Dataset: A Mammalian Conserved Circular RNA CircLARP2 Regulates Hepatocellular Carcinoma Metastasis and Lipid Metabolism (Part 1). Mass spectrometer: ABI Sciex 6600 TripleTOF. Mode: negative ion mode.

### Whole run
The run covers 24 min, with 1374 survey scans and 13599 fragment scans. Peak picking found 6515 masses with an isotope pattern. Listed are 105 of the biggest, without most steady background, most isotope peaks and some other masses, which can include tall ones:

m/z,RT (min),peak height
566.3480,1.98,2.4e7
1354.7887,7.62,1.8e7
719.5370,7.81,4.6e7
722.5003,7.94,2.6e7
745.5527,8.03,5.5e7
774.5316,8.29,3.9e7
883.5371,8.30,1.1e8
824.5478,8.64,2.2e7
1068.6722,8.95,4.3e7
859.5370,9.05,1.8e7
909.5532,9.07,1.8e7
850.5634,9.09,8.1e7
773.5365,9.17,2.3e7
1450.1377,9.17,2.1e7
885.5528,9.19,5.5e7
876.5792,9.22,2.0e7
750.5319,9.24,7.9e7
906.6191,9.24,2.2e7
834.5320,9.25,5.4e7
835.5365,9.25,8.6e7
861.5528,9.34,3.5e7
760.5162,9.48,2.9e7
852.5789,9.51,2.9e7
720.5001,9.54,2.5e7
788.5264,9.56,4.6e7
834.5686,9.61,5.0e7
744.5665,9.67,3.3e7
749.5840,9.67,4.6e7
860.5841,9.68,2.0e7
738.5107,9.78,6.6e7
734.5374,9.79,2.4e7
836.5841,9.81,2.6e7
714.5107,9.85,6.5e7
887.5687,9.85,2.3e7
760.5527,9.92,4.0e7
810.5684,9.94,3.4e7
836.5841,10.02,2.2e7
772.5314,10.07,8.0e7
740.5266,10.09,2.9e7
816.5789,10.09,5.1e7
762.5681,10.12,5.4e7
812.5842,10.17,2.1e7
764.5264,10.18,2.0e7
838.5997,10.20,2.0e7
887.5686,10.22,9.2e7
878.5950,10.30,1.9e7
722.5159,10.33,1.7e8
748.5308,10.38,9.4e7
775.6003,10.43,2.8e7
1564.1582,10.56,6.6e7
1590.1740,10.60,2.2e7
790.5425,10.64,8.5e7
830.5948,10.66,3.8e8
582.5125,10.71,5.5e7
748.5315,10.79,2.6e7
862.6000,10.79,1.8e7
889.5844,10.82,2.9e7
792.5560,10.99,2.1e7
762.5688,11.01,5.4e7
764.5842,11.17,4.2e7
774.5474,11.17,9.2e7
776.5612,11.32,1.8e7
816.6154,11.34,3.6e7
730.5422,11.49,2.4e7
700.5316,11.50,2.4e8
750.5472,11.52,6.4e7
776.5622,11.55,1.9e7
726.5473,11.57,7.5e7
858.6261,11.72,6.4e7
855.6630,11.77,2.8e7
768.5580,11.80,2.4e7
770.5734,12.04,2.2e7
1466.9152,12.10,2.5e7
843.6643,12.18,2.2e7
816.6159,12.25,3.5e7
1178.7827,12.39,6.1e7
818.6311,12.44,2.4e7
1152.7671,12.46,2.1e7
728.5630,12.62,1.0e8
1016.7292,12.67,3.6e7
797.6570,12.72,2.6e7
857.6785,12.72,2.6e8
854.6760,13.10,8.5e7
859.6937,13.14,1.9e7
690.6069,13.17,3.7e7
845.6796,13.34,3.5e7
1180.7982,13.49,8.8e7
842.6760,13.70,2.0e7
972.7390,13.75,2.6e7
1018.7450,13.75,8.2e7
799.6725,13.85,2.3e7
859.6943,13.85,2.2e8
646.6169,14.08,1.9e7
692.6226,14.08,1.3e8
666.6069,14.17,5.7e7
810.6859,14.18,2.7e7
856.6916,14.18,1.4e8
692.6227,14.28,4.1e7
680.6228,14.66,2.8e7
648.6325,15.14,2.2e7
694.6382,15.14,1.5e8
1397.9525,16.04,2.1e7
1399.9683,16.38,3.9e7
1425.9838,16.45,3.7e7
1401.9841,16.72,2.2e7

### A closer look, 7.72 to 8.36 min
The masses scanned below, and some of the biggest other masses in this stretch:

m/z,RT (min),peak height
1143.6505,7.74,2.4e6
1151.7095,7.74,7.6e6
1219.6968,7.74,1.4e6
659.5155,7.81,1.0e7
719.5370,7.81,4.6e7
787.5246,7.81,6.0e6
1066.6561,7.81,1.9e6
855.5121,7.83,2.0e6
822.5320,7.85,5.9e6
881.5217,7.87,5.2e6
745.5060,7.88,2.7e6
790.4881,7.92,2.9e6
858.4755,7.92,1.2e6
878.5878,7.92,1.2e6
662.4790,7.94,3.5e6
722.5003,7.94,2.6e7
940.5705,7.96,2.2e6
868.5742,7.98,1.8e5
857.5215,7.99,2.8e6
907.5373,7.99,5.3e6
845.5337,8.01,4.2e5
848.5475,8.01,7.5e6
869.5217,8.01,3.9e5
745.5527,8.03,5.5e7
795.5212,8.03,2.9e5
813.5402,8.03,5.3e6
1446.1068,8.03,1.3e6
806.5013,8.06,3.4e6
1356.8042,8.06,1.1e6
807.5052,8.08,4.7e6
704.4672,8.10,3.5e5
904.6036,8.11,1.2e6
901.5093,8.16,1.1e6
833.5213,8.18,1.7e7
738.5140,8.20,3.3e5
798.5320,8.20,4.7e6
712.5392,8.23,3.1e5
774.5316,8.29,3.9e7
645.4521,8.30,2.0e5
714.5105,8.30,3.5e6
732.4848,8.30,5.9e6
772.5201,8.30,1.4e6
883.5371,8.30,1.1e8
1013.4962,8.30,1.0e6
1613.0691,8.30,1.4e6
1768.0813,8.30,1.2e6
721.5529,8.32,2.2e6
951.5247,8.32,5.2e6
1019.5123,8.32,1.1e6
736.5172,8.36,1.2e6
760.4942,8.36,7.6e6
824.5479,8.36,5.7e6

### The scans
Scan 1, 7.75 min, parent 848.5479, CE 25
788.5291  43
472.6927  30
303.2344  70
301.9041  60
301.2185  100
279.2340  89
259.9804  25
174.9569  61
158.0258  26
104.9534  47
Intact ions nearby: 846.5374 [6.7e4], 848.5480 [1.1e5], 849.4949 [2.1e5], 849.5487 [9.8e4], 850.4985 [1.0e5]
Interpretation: Level 3: PC 18:2_20:5 | C46H78NO8P | [M+HCOO]-.
Annotated peaks:
  m/z 279.2340 C18H31O2-
  m/z 301.2185 C20H29O2-
  m/z 303.2344 C20H31O2-

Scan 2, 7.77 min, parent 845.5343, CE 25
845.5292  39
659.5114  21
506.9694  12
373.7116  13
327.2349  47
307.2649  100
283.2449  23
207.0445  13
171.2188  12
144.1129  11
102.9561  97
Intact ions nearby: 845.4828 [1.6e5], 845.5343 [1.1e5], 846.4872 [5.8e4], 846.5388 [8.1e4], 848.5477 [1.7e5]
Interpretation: Ion formula C48H78O10P-; adduct and structure open. The spectrum may be mixed.

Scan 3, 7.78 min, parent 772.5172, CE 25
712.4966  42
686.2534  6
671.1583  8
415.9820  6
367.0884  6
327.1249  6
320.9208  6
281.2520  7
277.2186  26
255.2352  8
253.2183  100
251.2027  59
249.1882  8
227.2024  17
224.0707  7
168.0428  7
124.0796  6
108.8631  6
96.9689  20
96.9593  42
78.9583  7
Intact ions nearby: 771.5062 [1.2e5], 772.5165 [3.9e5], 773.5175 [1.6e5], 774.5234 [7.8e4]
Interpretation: Lipid: PC 16:1_16:2 (C40H74NO8P, [M+HCOO]-).
Annotated peaks:
  m/z 168.0428 C4H11NO4P-
  m/z 224.0707 C7H15NO5P-
  m/z 227.2024 C14H27O2-
  m/z 251.2027 C16H27O2-
  m/z 253.2183 C16H29O2-
  m/z 277.2186 C18H29O2-
  m/z 327.1249 C19H19O5-

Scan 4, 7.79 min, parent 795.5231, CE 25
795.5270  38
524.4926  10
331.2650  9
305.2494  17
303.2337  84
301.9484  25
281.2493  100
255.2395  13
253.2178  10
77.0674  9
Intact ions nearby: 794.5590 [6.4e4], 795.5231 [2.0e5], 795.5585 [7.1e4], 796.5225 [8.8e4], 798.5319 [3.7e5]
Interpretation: Best ion formula, uncertain: C44H76O10P-.
Annotated peaks:
  m/z 253.2178 C16H29O2-
  m/z 281.2493 C18H33O2-
  m/z 303.2337 C20H31O2-
  m/z 305.2494 C20H33O2-
  m/z 331.2650 C22H35O2-
  m/z 795.5270 C44H76O10P- (precursor)

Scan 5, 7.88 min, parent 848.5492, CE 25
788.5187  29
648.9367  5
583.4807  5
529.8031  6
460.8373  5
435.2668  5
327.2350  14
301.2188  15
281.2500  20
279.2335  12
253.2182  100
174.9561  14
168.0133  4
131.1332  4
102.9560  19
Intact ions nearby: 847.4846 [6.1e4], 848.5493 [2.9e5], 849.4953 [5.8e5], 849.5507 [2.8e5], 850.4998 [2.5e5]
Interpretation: [M+HCOO]- of PC 38:7, C46H78NO8P. Confidence 0.96.
Annotated peaks:
  m/z 253.2182 C16H29O2-
  m/z 279.2335 C18H31O2-
  m/z 281.2500 C18H33O2-
  m/z 301.2188 C20H29O2-

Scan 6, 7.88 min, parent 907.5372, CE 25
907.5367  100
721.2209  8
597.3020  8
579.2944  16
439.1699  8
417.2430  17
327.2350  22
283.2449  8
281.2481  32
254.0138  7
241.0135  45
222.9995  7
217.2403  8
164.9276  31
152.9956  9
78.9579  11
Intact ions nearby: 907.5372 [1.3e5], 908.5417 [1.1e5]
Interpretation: phosphatidylinositol; PI 18:1_22:6; C49H81O13P; [M-H]-.
Annotated peaks:
  m/z 152.9956 C3H6O5P-
  m/z 241.0135 C6H10O8P-
  m/z 283.2449 C21H31-
  m/z 417.2430 C21H38O6P-
  m/z 439.1699 C25H28O5P-
  m/z 579.2944 C27H48O11P-
  m/z 907.5367 C49H80O13P- (precursor)

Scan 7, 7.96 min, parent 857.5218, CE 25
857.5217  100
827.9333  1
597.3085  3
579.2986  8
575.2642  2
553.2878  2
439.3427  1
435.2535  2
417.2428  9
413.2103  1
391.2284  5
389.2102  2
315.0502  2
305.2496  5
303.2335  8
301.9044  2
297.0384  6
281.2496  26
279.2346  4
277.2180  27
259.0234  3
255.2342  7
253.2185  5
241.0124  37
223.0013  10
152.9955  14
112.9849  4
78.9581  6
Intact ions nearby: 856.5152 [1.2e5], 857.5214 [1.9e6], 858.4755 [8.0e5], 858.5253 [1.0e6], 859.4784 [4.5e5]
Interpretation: [M-H]- of PI 18:1_18:3, C45H79O13P (rule-based lipid annotation). Double-bond positions are not determined.
Annotated peaks:
  m/z 152.9955 C3H6O5P-
  m/z 223.0013 C6H8O7P-
  m/z 241.0124 C6H10O8P-
  m/z 253.2185 C16H29O2-
  m/z 255.2342 C16H31O2-
  m/z 259.0234 C6H12O9P-
  m/z 277.2180 C18H29O2-
  m/z 279.2346 C18H31O2-
  m/z 281.2496 C18H33O2-
  m/z 297.0384 C9H14O9P-
  m/z 303.2335 C20H31O2-
  m/z 305.2496 C20H33O2-
  m/z 315.0502 C9H16O10P-
  m/z 389.2102 C19H34O6P-
  m/z 391.2284 C26H31O3-
  m/z 417.2428 C21H38O6P-
  m/z 435.2535 C21H40O7P-
  m/z 575.2642 C27H44O11P-
  m/z 857.5217 C45H78O13P- (precursor)

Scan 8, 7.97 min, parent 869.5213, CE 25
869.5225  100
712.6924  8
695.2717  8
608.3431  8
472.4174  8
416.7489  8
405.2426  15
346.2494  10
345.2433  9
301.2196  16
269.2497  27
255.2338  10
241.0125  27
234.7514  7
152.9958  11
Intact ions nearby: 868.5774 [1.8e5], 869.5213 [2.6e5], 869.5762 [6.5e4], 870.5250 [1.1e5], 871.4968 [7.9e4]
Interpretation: PI 17:0_20:5, C46H79O13P, [M-H]-; phosphatidylinositol by its class-specific fragments.
Annotated peaks:
  m/z 152.9958 C3H6O5P-
  m/z 241.0125 C6H10O8P-
  m/z 255.2338 C16H31O2-
  m/z 269.2497 C17H33O2-
  m/z 405.2426 C20H38O6P-
  m/z 869.5225 C46H78O13P- (precursor)

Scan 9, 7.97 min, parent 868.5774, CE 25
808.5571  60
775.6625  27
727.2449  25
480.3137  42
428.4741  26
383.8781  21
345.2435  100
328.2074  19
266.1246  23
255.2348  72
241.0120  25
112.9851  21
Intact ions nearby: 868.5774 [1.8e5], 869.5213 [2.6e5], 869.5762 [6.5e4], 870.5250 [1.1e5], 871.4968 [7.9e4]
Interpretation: Best ion formula, uncertain: C47H83NO11P-. A better scan would help confirm this.

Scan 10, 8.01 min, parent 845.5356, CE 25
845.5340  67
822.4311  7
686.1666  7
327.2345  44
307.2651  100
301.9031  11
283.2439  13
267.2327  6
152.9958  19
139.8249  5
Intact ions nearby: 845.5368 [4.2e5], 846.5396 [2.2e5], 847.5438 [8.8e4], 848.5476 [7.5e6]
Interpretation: PG 20:2_22:6, C48H79O10P, [M-H]-; phosphatidylglycerol (or its isomer BMP) by its class-specific fragments.
Annotated peaks:
  m/z 152.9958 C3H6O5P-
  m/z 283.2439 C21H31-
  m/z 307.2651 C20H35O2-
  m/z 327.2345 C22H31O2-
  m/z 845.5340 C48H78O10P- (precursor)

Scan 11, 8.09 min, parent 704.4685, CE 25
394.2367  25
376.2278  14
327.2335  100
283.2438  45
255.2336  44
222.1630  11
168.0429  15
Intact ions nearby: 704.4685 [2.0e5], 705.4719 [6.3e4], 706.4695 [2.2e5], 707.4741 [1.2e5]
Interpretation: Ranked ion formulas (unconfirmed): C40H67NO7P-, score 0.82. If right, neutral C40H68NO7P, [M-H]-. Assuming C40H67NO7P-: assigned product ions: 394.2367 C18H37NO6P-, 376.2278 C18H35NO5P-, 327.2335 C22H31O2-, 283.2438 C21H31-, 255.2336 C16H31O2-, 168.0429 C4H11NO4P-. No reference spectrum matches.

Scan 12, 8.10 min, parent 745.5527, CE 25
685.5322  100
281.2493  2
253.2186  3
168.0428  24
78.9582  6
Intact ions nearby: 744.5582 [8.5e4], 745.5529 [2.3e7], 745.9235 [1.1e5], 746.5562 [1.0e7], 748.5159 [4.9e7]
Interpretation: Fragments are those of a sphingomyelin. Mass fits SM 34:2;O2, C39H77N2O6P, as [M+HCOO]-. Sum composition; the individual chains are not resolved.
Annotated peaks:
  m/z 168.0428 C4H11NO4P-
  m/z 685.5322 C38H74N2O6P- (C2H4O2 lost)

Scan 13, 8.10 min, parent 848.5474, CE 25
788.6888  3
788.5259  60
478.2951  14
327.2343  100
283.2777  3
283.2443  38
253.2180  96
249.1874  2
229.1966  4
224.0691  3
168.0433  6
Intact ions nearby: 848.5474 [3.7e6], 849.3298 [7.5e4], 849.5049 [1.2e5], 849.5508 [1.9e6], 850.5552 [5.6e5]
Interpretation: PC 16:1_22:6, C46H78NO8P, [M+HCOO]-; phosphatidylcholine by its class-specific fragments.
Annotated peaks:
  m/z 168.0433 C4H11NO4P-
  m/z 229.1966 C17H25-
  m/z 253.2180 C16H29O2-
  m/z 283.2443 C21H31-
  m/z 327.2343 C22H31O2-
  m/z 478.2951 C23H45NO7P-
  m/z 788.5259 C45H75NO8P- (C2H4O2 lost)

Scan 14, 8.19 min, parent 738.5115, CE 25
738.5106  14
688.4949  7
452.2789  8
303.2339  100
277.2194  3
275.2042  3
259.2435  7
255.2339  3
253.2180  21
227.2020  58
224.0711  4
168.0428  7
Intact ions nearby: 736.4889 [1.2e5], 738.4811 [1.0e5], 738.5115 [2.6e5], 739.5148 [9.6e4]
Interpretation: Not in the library, but it fragments like PE 38:4 offset by -28.0313 = -C2H4. (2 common, 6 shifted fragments) That gives C41H74NO8P ([M-H]-). The scaffold is a hypothesis.
Annotated peaks:
  m/z 227.2020 C14H27O2-
  m/z 255.2339 C16H31O2-
  m/z 259.2435 C19H31-
  m/z 303.2339 C20H31O2-
  m/z 452.2789 C21H43NO7P-
  m/z 738.5106 C41H73NO8P- (precursor)

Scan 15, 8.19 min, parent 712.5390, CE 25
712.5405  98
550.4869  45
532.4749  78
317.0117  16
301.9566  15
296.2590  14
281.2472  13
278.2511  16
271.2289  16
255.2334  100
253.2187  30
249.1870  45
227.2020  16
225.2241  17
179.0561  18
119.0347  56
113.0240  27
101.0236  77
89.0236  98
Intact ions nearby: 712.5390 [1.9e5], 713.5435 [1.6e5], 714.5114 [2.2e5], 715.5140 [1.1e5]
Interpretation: Likely formula C40H75NO9 ([M-H]-, ion C40H74NO9-). Confidence 0.98.
Annotated peaks:
  m/z 113.0240 C5H5O3-
  m/z 119.0347 C4H7O4-
  m/z 179.0561 C6H11O6-
  m/z 227.2020 C14H27O2-
  m/z 249.1870 C16H25O2-
  m/z 253.2187 C16H29O2-
  m/z 255.2334 C16H31O2-
  m/z 271.2289 C16H31O3-
  m/z 532.4749 C34H62NO3- (C6H12O6 lost)
  m/z 550.4869 C34H64NO4- (C6H10O5 lost)
  m/z 712.5405 C40H74NO9- (precursor)

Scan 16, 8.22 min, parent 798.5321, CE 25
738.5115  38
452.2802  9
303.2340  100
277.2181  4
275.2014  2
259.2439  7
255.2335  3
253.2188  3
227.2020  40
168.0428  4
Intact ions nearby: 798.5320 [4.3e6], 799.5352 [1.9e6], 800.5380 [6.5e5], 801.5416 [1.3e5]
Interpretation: The fragments point to phosphatidylcholine: PC 14:0_20:4, C42H76NO8P, [M+HCOO]-. Double-bond positions are not determined.
Annotated peaks:
  m/z 168.0428 C4H11NO4P-
  m/z 227.2020 C14H27O2-
  m/z 259.2439 C19H31-
  m/z 303.2340 C20H31O2-
  m/z 452.2802 C21H43NO7P-
  m/z 738.5115 C41H73NO8P- (C2H4O2 lost)

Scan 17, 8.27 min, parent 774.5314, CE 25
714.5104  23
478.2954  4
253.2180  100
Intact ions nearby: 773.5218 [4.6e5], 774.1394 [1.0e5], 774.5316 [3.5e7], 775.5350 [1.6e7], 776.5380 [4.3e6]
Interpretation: [M+HCOO]- of PC 16:1_16:1, C40H76NO8P (rule-based lipid annotation). Double-bond positions are not determined.
Annotated peaks:
  m/z 253.2180 C16H29O2-
  m/z 478.2954 C23H45NO7P-
  m/z 714.5104 C39H73NO8P- (C2H4O2 lost)

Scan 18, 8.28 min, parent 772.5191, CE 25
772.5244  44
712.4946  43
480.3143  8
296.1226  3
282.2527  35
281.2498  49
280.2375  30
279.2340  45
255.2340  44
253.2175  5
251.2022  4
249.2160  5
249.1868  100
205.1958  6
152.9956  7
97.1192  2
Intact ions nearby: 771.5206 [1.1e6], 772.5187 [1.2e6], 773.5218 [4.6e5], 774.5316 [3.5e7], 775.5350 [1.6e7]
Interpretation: phosphatidylcholine; PC 16:0_16:3; C40H74NO8P; [M+HCOO]-.
Annotated peaks:
  m/z 152.9956 C3H6O5P-
  m/z 205.1958 C15H25-
  m/z 249.1868 C16H25O2-
  m/z 253.2175 C16H29O2-
  m/z 255.2340 C16H31O2-
  m/z 279.2340 C18H31O2-
  m/z 281.2498 C18H33O2-
  m/z 712.4946 C39H71NO8P- (C2H4O2 lost)
  m/z 772.5244 C41H75NO10P- (precursor)

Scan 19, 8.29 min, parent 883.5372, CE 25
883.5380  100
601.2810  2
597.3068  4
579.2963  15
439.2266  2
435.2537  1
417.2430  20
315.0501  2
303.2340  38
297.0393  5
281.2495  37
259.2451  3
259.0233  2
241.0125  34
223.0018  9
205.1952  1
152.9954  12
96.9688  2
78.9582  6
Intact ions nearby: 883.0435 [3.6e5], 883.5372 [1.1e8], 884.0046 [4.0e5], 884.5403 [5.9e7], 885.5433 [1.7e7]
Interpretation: phosphatidylinositol; PI 18:1_20:4; C47H81O13P; [M-H]-.
Annotated peaks:
  m/z 152.9954 C3H6O5P-
  m/z 223.0018 C6H8O7P-
  m/z 241.0125 C6H10O8P-
  m/z 259.0233 C6H12O9P-
  m/z 281.2495 C18H33O2-
  m/z 297.0393 C9H14O9P-
  m/z 303.2340 C20H31O2-
  m/z 315.0501 C9H16O10P-
  m/z 417.2430 C21H38O6P-
  m/z 439.2266 C23H36O6P-
  m/z 579.2963 C27H48O11P-
  m/z 597.3068 C27H50O12P-
  m/z 601.2810 C29H46O11P-
  m/z 883.5380 C47H80O13P- (precursor)

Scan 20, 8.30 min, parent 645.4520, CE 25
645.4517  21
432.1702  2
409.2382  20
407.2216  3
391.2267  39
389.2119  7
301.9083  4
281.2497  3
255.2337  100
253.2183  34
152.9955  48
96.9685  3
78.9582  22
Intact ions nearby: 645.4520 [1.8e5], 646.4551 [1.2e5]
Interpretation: The fragments point to phosphatidic acid: PA 16:0_16:1, C35H67O8P, [M-H]-.
Annotated peaks:
  m/z 152.9955 C3H6O5P-
  m/z 253.2183 C16H29O2-
  m/z 255.2337 C16H31O2-
  m/z 389.2119 C19H34O6P-
  m/z 391.2267 C19H36O6P-
  m/z 409.2382 C19H38O7P-
  m/z 645.4517 C35H66O8P- (precursor)

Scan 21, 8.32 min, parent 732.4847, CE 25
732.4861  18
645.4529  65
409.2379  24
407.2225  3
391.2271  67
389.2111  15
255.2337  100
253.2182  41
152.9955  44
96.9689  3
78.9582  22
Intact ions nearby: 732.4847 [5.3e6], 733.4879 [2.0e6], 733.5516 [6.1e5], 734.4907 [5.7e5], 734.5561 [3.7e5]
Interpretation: Lipid: PS 16:0_16:1 (C38H72NO10P, [M-H]-).
Annotated peaks:
  m/z 152.9955 C3H6O5P-
  m/z 253.2182 C16H29O2-
  m/z 255.2337 C16H31O2-
  m/z 389.2111 C19H34O6P-
  m/z 391.2271 C19H36O6P-
  m/z 409.2379 C19H38O7P-
  m/z 645.4529 C35H66O8P- (C3H5NO2 lost)
  m/z 732.4861 C38H71NO10P- (precursor)

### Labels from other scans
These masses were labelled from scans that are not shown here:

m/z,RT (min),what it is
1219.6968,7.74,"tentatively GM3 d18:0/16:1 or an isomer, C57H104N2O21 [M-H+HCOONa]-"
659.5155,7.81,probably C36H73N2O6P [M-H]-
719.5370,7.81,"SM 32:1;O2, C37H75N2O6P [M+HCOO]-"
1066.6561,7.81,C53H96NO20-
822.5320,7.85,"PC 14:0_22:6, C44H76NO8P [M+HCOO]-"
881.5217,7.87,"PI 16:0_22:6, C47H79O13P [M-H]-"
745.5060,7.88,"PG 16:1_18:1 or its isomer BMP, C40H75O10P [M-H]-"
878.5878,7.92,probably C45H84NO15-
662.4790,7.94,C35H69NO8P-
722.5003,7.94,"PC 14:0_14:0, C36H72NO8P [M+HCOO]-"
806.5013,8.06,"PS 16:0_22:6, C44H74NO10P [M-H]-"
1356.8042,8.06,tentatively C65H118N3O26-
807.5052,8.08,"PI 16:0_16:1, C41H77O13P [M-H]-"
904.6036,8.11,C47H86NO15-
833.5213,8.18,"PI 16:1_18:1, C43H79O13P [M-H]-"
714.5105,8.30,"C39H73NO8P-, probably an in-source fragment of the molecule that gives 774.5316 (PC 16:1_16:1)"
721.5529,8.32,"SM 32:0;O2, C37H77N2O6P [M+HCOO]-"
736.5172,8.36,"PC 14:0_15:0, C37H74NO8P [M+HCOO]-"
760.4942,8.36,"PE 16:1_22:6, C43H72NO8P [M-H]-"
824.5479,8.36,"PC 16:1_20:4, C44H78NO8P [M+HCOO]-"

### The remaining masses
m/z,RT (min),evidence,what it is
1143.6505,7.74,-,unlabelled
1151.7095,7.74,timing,probably [M-H]- of the molecule that gives 1219.6968 (tentatively GM3 d18:0/16:1 or an isomer)
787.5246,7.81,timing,probably [M+HCOO+HCOONa]- of the molecule that gives 719.5370 (SM 32:1;O2)
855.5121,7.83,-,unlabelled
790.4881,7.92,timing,probably [M+HCOO+HCOONa]- of the molecule that gives 722.5003 (PC 14:0_14:0)
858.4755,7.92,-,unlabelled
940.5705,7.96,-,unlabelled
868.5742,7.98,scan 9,tentatively C47H83NO11P-
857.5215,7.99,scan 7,"PI 18:1_18:3, C45H79O13P [M-H]-"
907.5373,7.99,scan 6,"PI 18:1_22:6, C49H81O13P [M-H]-"
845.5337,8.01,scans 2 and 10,"PG 20:2_22:6 or its isomer BMP, C48H79O10P [M-H]-"
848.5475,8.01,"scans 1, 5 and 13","PC 18:2_20:5, C46H78NO8P [M+HCOO]-"
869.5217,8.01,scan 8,"PI 17:0_20:5, C46H79O13P [M-H]-"
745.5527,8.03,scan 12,"SM 34:2;O2, C39H77N2O6P [M+HCOO]-"
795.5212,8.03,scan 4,tentatively C44H76O10P-
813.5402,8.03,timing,probably [M+HCOO+HCOONa]- of the molecule that gives 745.5527 (SM 34:2;O2)
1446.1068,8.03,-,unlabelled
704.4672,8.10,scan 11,unlabelled
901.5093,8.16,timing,probably [M-H+HCOONa]- of the molecule that gives 833.5213 (PI 16:1_18:1)
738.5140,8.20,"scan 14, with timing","C41H73NO8P-, probably an in-source fragment of the molecule that gives 798.5320 (PC 14:0_20:4)"
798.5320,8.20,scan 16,"PC 14:0_20:4, C42H76NO8P [M+HCOO]-"
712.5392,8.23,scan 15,probably C40H75NO9 [M-H]-
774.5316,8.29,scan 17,"PC 16:1_16:1, C40H76NO8P [M+HCOO]-"
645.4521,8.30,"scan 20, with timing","PA 16:0_16:1, C35H67O8P [M-H]-, though it may just be an in-source fragment of the molecule that gives 732.4848 (PS 16:0_16:1)"
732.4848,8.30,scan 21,"PS 16:0_16:1, C38H72NO10P [M-H]-"
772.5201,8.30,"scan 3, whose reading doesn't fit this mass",unlabelled
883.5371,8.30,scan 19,"PI 18:1_20:4, C47H81O13P [M-H]-"
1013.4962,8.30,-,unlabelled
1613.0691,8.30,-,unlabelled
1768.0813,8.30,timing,probably [2M-H]- of the molecule that gives 883.5371 (PI 18:1_20:4)
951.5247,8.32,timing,probably [M-H+HCOONa]- of the molecule that gives 883.5371 (PI 18:1_20:4)
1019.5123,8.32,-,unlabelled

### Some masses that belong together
- At 7.74 min, 2 masses probably come from one molecule, tentatively GM3 d18:0/16:1 or an isomer (C57H104N2O21): 1219.6968 [M-H+HCOONa]- and 1151.7095 [M-H]-.
- At 7.81 min, 2 masses probably come from one molecule, SM 32:1;O2 (C37H75N2O6P): 719.5370 [M+HCOO]- and 787.5246 [M+HCOO+HCOONa]-.
- At 7.94 min, 2 masses probably come from one molecule, PC 14:0_14:0 (C36H72NO8P): 722.5003 [M+HCOO]- and 790.4881 [M+HCOO+HCOONa]-.
- At 8.03 min, 2 masses probably come from one molecule, SM 34:2;O2 (C39H77N2O6P): 745.5527 [M+HCOO]- and 813.5402 [M+HCOO+HCOONa]-.
- At 8.18 min, 2 masses probably come from one molecule, PI 16:1_18:1 (C43H79O13P): 833.5213 [M-H]- and 901.5093 [M-H+HCOONa]-.
- At 8.20 min, 2 masses probably come from one molecule, PC 14:0_20:4 (C42H76NO8P): 798.5320 [M+HCOO]- and 738.5140 fragment.
- At 8.29 min, 2 masses probably come from one molecule, PC 16:1_16:1 (C40H76NO8P): 774.5316 [M+HCOO]- and 714.5105 fragment.
- At 8.30 min, 3 masses probably come from one molecule, PI 18:1_20:4 (C47H81O13P): 883.5371 [M-H]-, 951.5247 [M-H+HCOONa]- and 1768.0813 [2M-H]-.